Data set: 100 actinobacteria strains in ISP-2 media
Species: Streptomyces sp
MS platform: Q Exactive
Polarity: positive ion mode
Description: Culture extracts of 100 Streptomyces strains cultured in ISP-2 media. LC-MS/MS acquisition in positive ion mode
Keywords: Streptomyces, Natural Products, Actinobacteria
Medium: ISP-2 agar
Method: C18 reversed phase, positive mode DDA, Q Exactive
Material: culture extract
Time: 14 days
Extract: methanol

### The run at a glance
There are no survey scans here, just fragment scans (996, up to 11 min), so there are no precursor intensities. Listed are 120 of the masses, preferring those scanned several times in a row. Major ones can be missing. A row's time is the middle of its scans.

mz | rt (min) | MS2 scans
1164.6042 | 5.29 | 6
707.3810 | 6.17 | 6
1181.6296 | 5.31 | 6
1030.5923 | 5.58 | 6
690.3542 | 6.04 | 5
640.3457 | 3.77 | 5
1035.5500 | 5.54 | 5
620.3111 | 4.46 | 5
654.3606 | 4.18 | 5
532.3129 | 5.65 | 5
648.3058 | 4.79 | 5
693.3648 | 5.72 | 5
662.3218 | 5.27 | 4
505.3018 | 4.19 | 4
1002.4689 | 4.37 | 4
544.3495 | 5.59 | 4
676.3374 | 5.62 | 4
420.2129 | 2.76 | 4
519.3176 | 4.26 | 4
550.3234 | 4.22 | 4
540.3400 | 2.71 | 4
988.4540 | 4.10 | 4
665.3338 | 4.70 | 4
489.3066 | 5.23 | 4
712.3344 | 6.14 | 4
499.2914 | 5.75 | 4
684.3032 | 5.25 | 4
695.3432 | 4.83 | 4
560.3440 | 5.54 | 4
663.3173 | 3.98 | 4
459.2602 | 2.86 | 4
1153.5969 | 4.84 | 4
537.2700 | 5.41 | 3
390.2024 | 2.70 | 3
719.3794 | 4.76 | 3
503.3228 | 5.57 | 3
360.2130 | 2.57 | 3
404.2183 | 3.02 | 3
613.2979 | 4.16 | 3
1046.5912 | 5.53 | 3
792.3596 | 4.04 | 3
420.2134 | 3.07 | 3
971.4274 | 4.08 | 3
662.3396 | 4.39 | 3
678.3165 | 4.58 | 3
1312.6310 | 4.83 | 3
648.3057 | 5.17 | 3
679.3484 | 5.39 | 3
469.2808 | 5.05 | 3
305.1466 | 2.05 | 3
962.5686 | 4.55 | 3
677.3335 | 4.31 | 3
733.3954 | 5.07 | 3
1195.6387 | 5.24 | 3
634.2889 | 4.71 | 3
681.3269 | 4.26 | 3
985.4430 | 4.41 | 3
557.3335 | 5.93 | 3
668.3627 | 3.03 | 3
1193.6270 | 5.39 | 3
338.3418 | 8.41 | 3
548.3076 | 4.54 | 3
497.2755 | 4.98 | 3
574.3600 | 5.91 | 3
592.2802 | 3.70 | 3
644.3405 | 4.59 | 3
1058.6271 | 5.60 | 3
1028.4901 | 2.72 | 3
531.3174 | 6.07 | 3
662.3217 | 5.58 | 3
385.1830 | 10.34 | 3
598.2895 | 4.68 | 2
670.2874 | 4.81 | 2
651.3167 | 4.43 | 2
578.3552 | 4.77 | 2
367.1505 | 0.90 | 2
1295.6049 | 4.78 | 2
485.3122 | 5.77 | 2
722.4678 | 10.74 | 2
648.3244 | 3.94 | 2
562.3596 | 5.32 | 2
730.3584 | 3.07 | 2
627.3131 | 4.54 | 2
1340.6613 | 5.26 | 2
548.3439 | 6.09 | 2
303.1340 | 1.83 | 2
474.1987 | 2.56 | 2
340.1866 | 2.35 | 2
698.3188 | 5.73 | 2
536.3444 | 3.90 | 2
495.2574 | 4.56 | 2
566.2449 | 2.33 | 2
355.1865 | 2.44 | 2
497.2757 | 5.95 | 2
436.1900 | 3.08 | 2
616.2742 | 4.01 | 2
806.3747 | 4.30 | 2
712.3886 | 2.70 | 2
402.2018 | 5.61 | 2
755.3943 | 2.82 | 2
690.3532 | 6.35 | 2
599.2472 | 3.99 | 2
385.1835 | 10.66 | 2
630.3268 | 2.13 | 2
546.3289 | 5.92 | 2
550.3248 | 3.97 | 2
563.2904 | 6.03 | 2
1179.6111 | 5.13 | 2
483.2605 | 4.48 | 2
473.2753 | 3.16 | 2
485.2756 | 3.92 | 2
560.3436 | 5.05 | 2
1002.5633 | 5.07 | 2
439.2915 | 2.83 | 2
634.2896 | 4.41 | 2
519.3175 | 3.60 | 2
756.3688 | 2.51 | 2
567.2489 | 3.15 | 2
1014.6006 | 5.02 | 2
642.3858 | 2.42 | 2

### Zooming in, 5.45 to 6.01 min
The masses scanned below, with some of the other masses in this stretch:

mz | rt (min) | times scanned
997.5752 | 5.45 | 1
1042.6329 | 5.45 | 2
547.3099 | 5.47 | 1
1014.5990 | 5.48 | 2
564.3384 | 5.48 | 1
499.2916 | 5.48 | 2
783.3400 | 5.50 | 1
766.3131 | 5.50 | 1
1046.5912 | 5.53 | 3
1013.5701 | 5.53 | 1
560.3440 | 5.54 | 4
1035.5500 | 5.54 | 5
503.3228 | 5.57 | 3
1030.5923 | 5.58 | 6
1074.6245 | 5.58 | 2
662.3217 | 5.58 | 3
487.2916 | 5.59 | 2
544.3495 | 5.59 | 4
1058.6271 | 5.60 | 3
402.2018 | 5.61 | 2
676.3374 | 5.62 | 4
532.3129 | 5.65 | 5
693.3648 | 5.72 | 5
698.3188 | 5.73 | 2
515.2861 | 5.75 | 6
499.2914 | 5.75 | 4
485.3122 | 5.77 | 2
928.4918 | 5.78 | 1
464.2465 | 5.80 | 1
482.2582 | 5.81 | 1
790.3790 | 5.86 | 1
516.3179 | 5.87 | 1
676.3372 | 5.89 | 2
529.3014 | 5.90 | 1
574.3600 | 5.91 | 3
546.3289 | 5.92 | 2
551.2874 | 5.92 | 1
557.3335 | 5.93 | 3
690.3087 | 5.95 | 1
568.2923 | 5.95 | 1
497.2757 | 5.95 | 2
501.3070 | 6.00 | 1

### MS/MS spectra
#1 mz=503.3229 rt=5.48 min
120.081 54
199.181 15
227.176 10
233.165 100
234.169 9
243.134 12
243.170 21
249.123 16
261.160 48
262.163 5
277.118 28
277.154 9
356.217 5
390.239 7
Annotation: Likely formula C27H42N4O5 ([M+H]+, ion C27H43N4O5+).
Annotated peaks: 390.239 C21H32N3O4+ loss of C6H11NO | 356.217 C17H30N3O5+ loss of C10H13N | 277.154 C15H21N2O3+ | 277.118 C14H17N2O4+ | 261.160 C15H21N2O2+ | 249.123 C13H17N2O3+ | 243.170 C12H23N2O3+ | 243.134 C11H19N2O4+ | 233.165 C14H21N2O+ | 227.176 C12H23N2O2+ | 199.181 C11H23N2O+
Chance of each structure for C27H42N4O5 [M+H]+: CCC(C)C1N=C(O)C(Cc2ccccc2)N=C(O)C(C(C)C(C)O)N=C(O)C(C(C)CC)N=C1O: 0.13 | none of these: 0.87

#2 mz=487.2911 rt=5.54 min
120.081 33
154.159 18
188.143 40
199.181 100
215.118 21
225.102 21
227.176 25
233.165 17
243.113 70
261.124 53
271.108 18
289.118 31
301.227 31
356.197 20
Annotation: Likely formula C26H38N4O5 ([M+H]+, ion C26H39N4O5+). Class: Carboxylic acids and derivatives.
Annotated peaks: 356.197 C20H26N3O3+ loss of C6H13NO2 | 301.227 C19H29N2O+ loss of C7H10N2O4 | 289.118 C15H17N2O4+ loss of C11H22N2O | 271.108 C15H15N2O3+ | 261.124 C14H17N2O3+ | 243.113 C14H15N2O2+ | 233.165 C14H21N2O+ | 227.176 C12H23N2O2+ | 225.102 C14H13N2O+ | 215.118 C13H15N2O+ | 199.181 C11H23N2O+ | 188.143 C13H18N+ | 154.159 C10H20N+

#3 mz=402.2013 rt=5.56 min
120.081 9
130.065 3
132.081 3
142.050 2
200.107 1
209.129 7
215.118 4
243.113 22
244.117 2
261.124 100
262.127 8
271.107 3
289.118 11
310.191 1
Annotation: Best ion formula, uncertain: C21H28N3O5+.
Annotated peaks: 289.118 C15H17N2O4+ loss of C6H11NO | 261.124 C14H17N2O3+ loss of C7H11NO2 | 243.113 C14H15N2O2+ loss of C7H13NO3 | 215.118 C13H15N2O+ loss of C8H13NO4 | 209.129 C11H17N2O2+ loss of C10H11NO3

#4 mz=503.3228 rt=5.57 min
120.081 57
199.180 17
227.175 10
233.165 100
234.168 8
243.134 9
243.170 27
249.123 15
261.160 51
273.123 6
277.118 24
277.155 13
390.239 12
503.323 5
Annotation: Likely formula C27H42N4O5 ([M+H]+, ion C27H43N4O5+).
Annotated peaks: 503.323 C27H43N4O5+ precursor | 390.239 C21H32N3O4+ loss of C6H11NO | 277.155 C15H21N2O3+ | 277.118 C14H17N2O4+ | 273.123 C15H17N2O3+ | 261.160 C15H21N2O2+ | 249.123 C13H17N2O3+ | 243.170 C12H23N2O3+ | 243.134 C11H19N2O4+ | 233.165 C14H21N2O+ | 227.175 C12H23N2O2+ | 199.180 C11H23N2O+
Chance of each structure for C27H42N4O5 [M+H]+: CCC(C)C1N=C(O)C(Cc2ccccc2)N=C(O)C(C(C)C(C)O)N=C(O)C(C(C)CC)N=C1O: 0.13 | none of these: 0.87

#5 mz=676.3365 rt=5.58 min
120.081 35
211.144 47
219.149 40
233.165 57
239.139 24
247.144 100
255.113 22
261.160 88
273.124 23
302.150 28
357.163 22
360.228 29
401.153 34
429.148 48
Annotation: No confident match or formula.

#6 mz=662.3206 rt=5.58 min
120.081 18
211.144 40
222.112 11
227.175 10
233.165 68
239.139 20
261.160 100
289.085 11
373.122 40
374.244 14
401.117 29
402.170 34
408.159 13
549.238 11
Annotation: Likely formula C32H47N5O8S ([M+H]+, ion C32H48N5O8S+). Class: Carboxylic acids and derivatives.
Annotated peaks: 549.238 C26H37N4O7S+ loss of C6H11NO | 408.159 C19H26N3O5S+ | 402.170 C17H28N3O6S+ | 401.117 C20H21N2O5S+ | 374.244 C21H32N3O3+ | 373.122 C19H21N2O4S+ | 261.160 C15H21N2O2+ | 239.139 C12H19N2O3+ | 233.165 C14H21N2O+ | 227.175 C12H23N2O2+ | 222.112 C12H16NO3+ | 211.144 C11H19N2O2+

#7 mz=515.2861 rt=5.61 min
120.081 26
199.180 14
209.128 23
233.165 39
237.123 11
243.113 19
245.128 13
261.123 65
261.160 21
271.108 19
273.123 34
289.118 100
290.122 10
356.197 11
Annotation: Likely formula C27H38N4O6 ([M+H]+, ion C27H39N4O6+). Class: Carboxylic acids and derivatives.
Annotated peaks: 356.197 C20H26N3O3+ loss of C7H13NO3 | 289.118 C15H17N2O4+ | 273.123 C15H17N2O3+ | 271.108 C15H15N2O3+ | 261.160 C15H21N2O2+ | 261.123 C14H17N2O3+ | 245.128 C14H17N2O2+ | 243.113 C14H15N2O2+ | 237.123 C12H17N2O3+ | 233.165 C14H21N2O+ | 209.128 C11H17N2O2+ | 199.180 C11H23N2O+

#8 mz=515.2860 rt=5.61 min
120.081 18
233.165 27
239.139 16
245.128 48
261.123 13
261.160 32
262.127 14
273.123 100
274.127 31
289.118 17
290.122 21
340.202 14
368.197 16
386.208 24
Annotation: Likely formula C27H38N4O6 ([M+H]+, ion C27H39N4O6+). Class: Carboxylic acids and derivatives.
Annotated peaks: 386.208 C21H28N3O4+ loss of C6H11NO2 | 368.197 C21H26N3O3+ loss of C6H13NO3 | 340.202 C20H26N3O2+ loss of C7H13NO4 | 290.122 C10H18N4O6+• | 289.118 C15H17N2O4+ | 273.123 C15H17N2O3+ | 261.160 C15H21N2O2+ | 261.123 C14H17N2O3+ | 245.128 C14H17N2O2+ | 239.139 C12H19N2O3+ | 233.165 C14H21N2O+

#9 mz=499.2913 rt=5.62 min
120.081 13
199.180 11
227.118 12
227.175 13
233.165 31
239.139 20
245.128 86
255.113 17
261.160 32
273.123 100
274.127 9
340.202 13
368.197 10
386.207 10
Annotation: Likely formula C27H38N4O5 ([M+H]+, ion C27H39N4O5+). Class: Carboxylic acids and derivatives.
Annotated peaks: 386.207 C21H28N3O4+ loss of C6H11NO | 368.197 C21H26N3O3+ loss of C6H13NO2 | 340.202 C20H26N3O2+ loss of C7H13NO3 | 273.123 C15H17N2O3+ | 261.160 C15H21N2O2+ | 255.113 C15H15N2O2+ | 245.128 C14H17N2O2+ | 239.139 C12H19N2O3+ | 233.165 C14H21N2O+ | 227.175 C12H23N2O2+ | 227.118 C14H15N2O+ | 199.180 C11H23N2O+

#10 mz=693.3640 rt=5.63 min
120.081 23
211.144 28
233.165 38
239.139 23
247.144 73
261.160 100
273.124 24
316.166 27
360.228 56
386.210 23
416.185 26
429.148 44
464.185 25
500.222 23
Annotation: No confident match or formula.

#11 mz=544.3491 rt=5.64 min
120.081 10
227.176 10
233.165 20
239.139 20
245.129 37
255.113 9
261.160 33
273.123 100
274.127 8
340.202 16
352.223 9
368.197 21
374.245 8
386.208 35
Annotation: Best ion formula, uncertain: C29H46N5O5+.
Annotated peaks: 386.208 C21H28N3O4+ loss of C8H18N2O | 374.245 C21H32N3O3+ loss of C8H14N2O2 | 368.197 C21H26N3O3+ loss of C8H20N2O2 | 352.223 C18H30N3O4+ loss of C11H16N2O | 340.202 C20H26N3O2+ | 273.123 C15H17N2O3+ | 261.160 C15H21N2O2+ | 255.113 C15H15N2O2+ | 245.129 C14H17N2O2+ | 239.139 C12H19N2O3+ | 233.165 C14H21N2O+ | 227.176 C12H23N2O2+

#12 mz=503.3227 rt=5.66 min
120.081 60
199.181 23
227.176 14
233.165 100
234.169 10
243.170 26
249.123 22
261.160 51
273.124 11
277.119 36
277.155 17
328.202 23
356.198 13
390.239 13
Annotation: Likely formula C27H42N4O5 ([M+H]+, ion C27H43N4O5+).
Annotated peaks: 390.239 C21H32N3O4+ loss of C6H11NO | 328.202 C19H26N3O2+ loss of C8H17NO3 | 277.155 C15H21N2O3+ | 277.119 C14H17N2O4+ | 273.124 C15H17N2O3+ | 261.160 C15H21N2O2+ | 249.123 C13H17N2O3+ | 243.170 C12H23N2O3+ | 233.165 C14H21N2O+ | 227.176 C12H23N2O2+ | 199.181 C11H23N2O+
Chance of each structure for C27H42N4O5 [M+H]+: CCC(C)C1N=C(O)C(Cc2ccccc2)N=C(O)C(C(C)C(C)O)N=C(O)C(C(C)CC)N=C1O: 0.12 | none of these: 0.88

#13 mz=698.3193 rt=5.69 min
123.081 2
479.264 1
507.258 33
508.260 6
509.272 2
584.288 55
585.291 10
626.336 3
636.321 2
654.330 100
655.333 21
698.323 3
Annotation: Neutral losses: CO2 to 654.330. Ranked ion formulas (unconfirmed): C34H52NO12S+ 0.13; C37H48NO12+ 0.08.

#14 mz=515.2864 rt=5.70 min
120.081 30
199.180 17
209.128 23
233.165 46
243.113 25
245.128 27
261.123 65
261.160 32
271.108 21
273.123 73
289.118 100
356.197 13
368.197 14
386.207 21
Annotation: Likely formula C27H38N4O6 ([M+H]+, ion C27H39N4O6+). Class: Carboxylic acids and derivatives.
Annotated peaks: 386.207 C21H28N3O4+ loss of C6H11NO2 | 368.197 C21H26N3O3+ loss of C6H13NO3 | 356.197 C20H26N3O3+ loss of C7H13NO3 | 289.118 C15H17N2O4+ | 273.123 C15H17N2O3+ | 271.108 C15H15N2O3+ | 261.160 C15H21N2O2+ | 261.123 C14H17N2O3+ | 245.128 C14H17N2O2+ | 243.113 C14H15N2O2+ | 233.165 C14H21N2O+ | 209.128 C11H17N2O2+ | 199.180 C11H23N2O+

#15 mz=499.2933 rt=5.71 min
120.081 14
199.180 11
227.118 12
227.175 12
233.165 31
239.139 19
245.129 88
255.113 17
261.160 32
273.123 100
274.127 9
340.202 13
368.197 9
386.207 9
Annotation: Likely formula C27H38N4O5 ([M+H]+, ion C27H39N4O5+). Class: Carboxylic acids and derivatives.
Annotated peaks: 386.207 C21H28N3O4+ loss of C6H11NO | 368.197 C21H26N3O3+ loss of C6H13NO2 | 340.202 C20H26N3O2+ loss of C7H13NO3 | 273.123 C15H17N2O3+ | 261.160 C15H21N2O2+ | 255.113 C15H15N2O2+ | 245.129 C14H17N2O2+ | 239.139 C12H19N2O3+ | 233.165 C14H21N2O+ | 227.175 C12H23N2O2+ | 227.118 C14H15N2O+ | 199.180 C11H23N2O+

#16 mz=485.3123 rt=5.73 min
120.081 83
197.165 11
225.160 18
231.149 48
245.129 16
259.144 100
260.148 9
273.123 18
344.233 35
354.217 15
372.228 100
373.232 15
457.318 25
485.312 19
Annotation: The ion is C27H41N4O4+. Class: Carboxylic acids and derivatives.
Annotated peaks: 485.312 C27H41N4O4+ precursor | 457.318 C26H41N4O3+ loss of CO | 372.228 C21H30N3O3+ loss of C6H11NO | 354.217 C21H28N3O2+ loss of C6H13NO2 | 344.233 C20H30N3O2+ loss of C7H11NO2 | 273.123 C15H17N2O3+ | 259.144 C15H19N2O2+ | 245.129 C14H17N2O2+ | 231.149 C14H19N2O+ | 225.160 C12H21N2O2+ | 197.165 C11H21N2O+

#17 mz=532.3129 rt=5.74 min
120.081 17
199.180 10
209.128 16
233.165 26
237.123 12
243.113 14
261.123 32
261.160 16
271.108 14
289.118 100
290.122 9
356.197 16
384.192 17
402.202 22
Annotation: Likely formula C27H38N4O6 ([M+NH4]+, ion C27H42N5O6+). Class: Carboxylic acids and derivatives.
Annotated peaks: 402.202 C21H28N3O5+ loss of C6H14N2O | 384.192 C21H26N3O4+ loss of C6H16N2O2 | 356.197 C20H26N3O3+ loss of C7H16N2O3 | 289.118 C15H17N2O4+ | 271.108 C15H15N2O3+ | 261.160 C15H21N2O2+ | 261.123 C14H17N2O3+ | 243.113 C14H15N2O2+ | 237.123 C12H17N2O3+ | 233.165 C14H21N2O+ | 209.128 C11H17N2O2+ | 199.180 C11H23N2O+

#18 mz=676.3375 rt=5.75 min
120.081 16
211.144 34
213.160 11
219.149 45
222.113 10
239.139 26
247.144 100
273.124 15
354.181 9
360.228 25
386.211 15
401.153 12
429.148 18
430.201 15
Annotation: No annotation.

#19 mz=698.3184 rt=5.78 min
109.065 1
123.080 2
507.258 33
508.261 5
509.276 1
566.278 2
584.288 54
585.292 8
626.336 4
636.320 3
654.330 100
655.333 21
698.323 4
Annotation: Neutral losses: CO2 to 654.330. Ranked ion formulas (unconfirmed): C37H48NO12+ 0.31.

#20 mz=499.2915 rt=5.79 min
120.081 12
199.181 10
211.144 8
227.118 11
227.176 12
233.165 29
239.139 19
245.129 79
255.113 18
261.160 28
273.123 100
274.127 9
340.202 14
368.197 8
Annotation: Likely formula C27H38N4O5 ([M+H]+, ion C27H39N4O5+). Class: Carboxylic acids and derivatives.
Annotated peaks: 368.197 C21H26N3O3+ loss of C6H13NO2 | 340.202 C20H26N3O2+ loss of C7H13NO3 | 273.123 C15H17N2O3+ | 261.160 C15H21N2O2+ | 255.113 C15H15N2O2+ | 245.129 C14H17N2O2+ | 239.139 C12H19N2O3+ | 233.165 C14H21N2O+ | 227.176 C12H23N2O2+ | 227.118 C14H15N2O+ | 211.144 C11H19N2O2+ | 199.181 C11H23N2O+

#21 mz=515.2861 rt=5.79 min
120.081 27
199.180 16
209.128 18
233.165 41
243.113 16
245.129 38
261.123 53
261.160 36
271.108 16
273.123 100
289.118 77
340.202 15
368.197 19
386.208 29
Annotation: Likely formula C27H38N4O6 ([M+H]+, ion C27H39N4O6+). Class: Carboxylic acids and derivatives.
Annotated peaks: 386.208 C21H28N3O4+ loss of C6H11NO2 | 368.197 C21H26N3O3+ loss of C6H13NO3 | 340.202 C20H26N3O2+ loss of C7H13NO4 | 289.118 C15H17N2O4+ | 273.123 C15H17N2O3+ | 271.108 C15H15N2O3+ | 261.160 C15H21N2O2+ | 261.123 C14H17N2O3+ | 245.129 C14H17N2O2+ | 243.113 C14H15N2O2+ | 233.165 C14H21N2O+ | 209.128 C11H17N2O2+ | 199.180 C11H23N2O+

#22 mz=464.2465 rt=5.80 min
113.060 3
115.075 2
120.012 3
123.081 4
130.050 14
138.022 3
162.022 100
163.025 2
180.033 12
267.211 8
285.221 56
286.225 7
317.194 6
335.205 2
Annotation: Ranked ion formulas (unconfirmed): C25H38NO5S+ 0.61. If C25H38NO5S+: assigned product ions: 317.194 C20H29OS+, 285.221 C20H29O+, 267.211 C20H27+, 180.033 C5H10NO4S+, 162.022 C5H8NO3S+, 130.050 C5H8NO3+.

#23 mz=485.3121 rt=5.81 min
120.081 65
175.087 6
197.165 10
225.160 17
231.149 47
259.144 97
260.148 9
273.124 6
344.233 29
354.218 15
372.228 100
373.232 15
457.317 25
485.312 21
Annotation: The ion is C27H41N4O4+. Class: Carboxylic acids and derivatives.
Annotated peaks: 485.312 C27H41N4O4+ precursor | 457.317 C26H41N4O3+ loss of CO | 372.228 C21H30N3O3+ loss of C6H11NO | 354.218 C21H28N3O2+ loss of C6H13NO2 | 344.233 C20H30N3O2+ loss of C7H11NO2 | 273.124 C15H17N2O3+ | 259.144 C15H19N2O2+ | 231.149 C14H19N2O+ | 225.160 C12H21N2O2+ | 197.165 C11H21N2O+ | 175.087 C10H11N2O+

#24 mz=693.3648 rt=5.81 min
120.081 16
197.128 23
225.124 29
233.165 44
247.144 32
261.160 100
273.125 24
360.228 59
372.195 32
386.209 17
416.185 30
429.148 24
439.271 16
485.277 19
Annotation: Unknown.

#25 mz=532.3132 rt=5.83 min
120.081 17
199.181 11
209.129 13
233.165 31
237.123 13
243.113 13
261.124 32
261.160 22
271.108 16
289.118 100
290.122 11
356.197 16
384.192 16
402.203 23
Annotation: Likely formula C27H38N4O6 ([M+NH4]+, ion C27H42N5O6+). Class: Carboxylic acids and derivatives.
Annotated peaks: 402.203 C21H28N3O5+ loss of C6H14N2O | 384.192 C21H26N3O4+ loss of C6H16N2O2 | 356.197 C20H26N3O3+ loss of C7H16N2O3 | 289.118 C15H17N2O4+ | 271.108 C15H15N2O3+ | 261.160 C15H21N2O2+ | 261.124 C14H17N2O3+ | 243.113 C14H15N2O2+ | 237.123 C12H17N2O3+ | 233.165 C14H21N2O+ | 209.129 C11H17N2O2+ | 199.181 C11H23N2O+

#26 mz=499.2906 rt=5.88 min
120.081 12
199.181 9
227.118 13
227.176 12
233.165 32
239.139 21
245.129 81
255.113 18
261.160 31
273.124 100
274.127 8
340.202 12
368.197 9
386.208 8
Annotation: Likely formula C27H38N4O5 ([M+H]+, ion C27H39N4O5+). Class: Carboxylic acids and derivatives.
Annotated peaks: 386.208 C21H28N3O4+ loss of C6H11NO | 368.197 C21H26N3O3+ loss of C6H13NO2 | 340.202 C20H26N3O2+ loss of C7H13NO3 | 273.124 C15H17N2O3+ | 261.160 C15H21N2O2+ | 255.113 C15H15N2O2+ | 245.129 C14H17N2O2+ | 239.139 C12H19N2O3+ | 233.165 C14H21N2O+ | 227.176 C12H23N2O2+ | 227.118 C14H15N2O+ | 199.181 C11H23N2O+

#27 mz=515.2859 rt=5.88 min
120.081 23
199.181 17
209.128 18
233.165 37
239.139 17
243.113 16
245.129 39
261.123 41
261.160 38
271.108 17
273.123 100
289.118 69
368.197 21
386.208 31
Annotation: Likely formula C27H38N4O6 ([M+H]+, ion C27H39N4O6+). Class: Carboxylic acids and derivatives.
Annotated peaks: 386.208 C21H28N3O4+ loss of C6H11NO2 | 368.197 C21H26N3O3+ loss of C6H13NO3 | 289.118 C15H17N2O4+ | 273.123 C15H17N2O3+ | 271.108 C15H15N2O3+ | 261.160 C15H21N2O2+ | 261.123 C14H17N2O3+ | 245.129 C14H17N2O2+ | 243.113 C14H15N2O2+ | 239.139 C12H19N2O3+ | 233.165 C14H21N2O+ | 209.128 C11H17N2O2+ | 199.181 C11H23N2O+

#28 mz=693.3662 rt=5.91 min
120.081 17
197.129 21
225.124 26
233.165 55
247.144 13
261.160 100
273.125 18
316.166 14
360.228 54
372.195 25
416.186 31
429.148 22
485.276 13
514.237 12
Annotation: Unassigned.

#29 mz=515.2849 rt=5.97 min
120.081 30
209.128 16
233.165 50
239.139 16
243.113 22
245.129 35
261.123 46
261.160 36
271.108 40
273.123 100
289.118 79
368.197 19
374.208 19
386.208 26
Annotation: Likely formula C27H38N4O6 ([M+H]+, ion C27H39N4O6+). Class: Carboxylic acids and derivatives.
Annotated peaks: 386.208 C21H28N3O4+ loss of C6H11NO2 | 374.208 C20H28N3O4+ loss of C7H11NO2 | 368.197 C21H26N3O3+ loss of C6H13NO3 | 289.118 C15H17N2O4+ | 273.123 C15H17N2O3+ | 271.108 C15H15N2O3+ | 261.160 C15H21N2O2+ | 261.123 C14H17N2O3+ | 245.129 C14H17N2O2+ | 243.113 C14H15N2O2+ | 239.139 C12H19N2O3+ | 233.165 C14H21N2O+ | 209.128 C11H17N2O2+

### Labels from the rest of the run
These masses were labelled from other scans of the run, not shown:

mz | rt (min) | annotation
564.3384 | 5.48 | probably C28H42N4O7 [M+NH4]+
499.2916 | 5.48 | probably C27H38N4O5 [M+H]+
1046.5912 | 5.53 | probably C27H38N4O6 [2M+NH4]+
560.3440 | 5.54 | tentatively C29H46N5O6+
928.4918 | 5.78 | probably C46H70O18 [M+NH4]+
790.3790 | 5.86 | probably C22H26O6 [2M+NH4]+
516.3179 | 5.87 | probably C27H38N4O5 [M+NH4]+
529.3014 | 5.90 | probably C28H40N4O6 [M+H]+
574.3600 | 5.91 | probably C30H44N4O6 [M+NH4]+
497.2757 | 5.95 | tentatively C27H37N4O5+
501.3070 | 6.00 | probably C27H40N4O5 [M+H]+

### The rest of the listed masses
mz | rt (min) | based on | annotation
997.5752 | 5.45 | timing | probably [2M+H]+ of the molecule that gives 499.2916 (C27H38N4O5)
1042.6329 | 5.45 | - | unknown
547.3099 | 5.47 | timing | probably [M+H]+ of the molecule that gives 564.3384 (C28H42N4O7)
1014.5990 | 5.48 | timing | probably [2M+NH4]+ of the molecule that gives 499.2916 (C27H38N4O5)
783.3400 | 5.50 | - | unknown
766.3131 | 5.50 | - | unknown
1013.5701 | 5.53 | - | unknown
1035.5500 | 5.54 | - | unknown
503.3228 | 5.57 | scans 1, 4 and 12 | probably C27H42N4O5 [M+H]+
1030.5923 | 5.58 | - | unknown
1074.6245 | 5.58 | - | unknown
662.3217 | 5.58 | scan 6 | probably C32H47N5O8S [M+H]+
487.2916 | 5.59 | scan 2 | probably C26H38N4O5 [M+H]+
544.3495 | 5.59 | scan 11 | tentatively C29H46N5O5+
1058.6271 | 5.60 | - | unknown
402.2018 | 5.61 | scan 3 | tentatively C21H28N3O5+
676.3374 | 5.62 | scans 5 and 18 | unknown
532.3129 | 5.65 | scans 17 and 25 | probably C27H38N4O6 [M+NH4]+
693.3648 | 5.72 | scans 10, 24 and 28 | unknown
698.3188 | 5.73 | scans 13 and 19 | unknown
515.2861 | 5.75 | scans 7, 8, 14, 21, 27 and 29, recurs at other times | probably C27H38N4O6 [M+H]+ (perhaps background, or a peak's tail)
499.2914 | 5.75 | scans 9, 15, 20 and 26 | probably C27H38N4O5 [M+H]+
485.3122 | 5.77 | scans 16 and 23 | C27H41N4O4+
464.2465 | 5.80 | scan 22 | unknown
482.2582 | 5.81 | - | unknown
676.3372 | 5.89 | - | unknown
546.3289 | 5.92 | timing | probably [M+NH4]+ of the molecule that gives 529.3014 (C28H40N4O6)
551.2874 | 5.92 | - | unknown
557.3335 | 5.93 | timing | probably [M+H]+ of the molecule that gives 574.3600 (C30H44N4O6)
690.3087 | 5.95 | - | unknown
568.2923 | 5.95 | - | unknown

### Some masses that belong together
- At 5.48 min, 2 masses probably come from one molecule, C28H42N4O7: 564.3384 [M+NH4]+ and 547.3099 [M+H]+.
- At 5.48 min, 3 masses probably come from one molecule, C27H38N4O5: 499.2916 [M+H]+, 997.5752 [2M+H]+ and 1014.5990 [2M+NH4]+.
- At 5.90 min, 2 masses probably come from one molecule, C28H40N4O6: 529.3014 [M+H]+ and 546.3289 [M+NH4]+.
- At 5.91 min, 2 masses probably come from one molecule, C30H44N4O6: 574.3600 [M+NH4]+ and 557.3335 [M+H]+.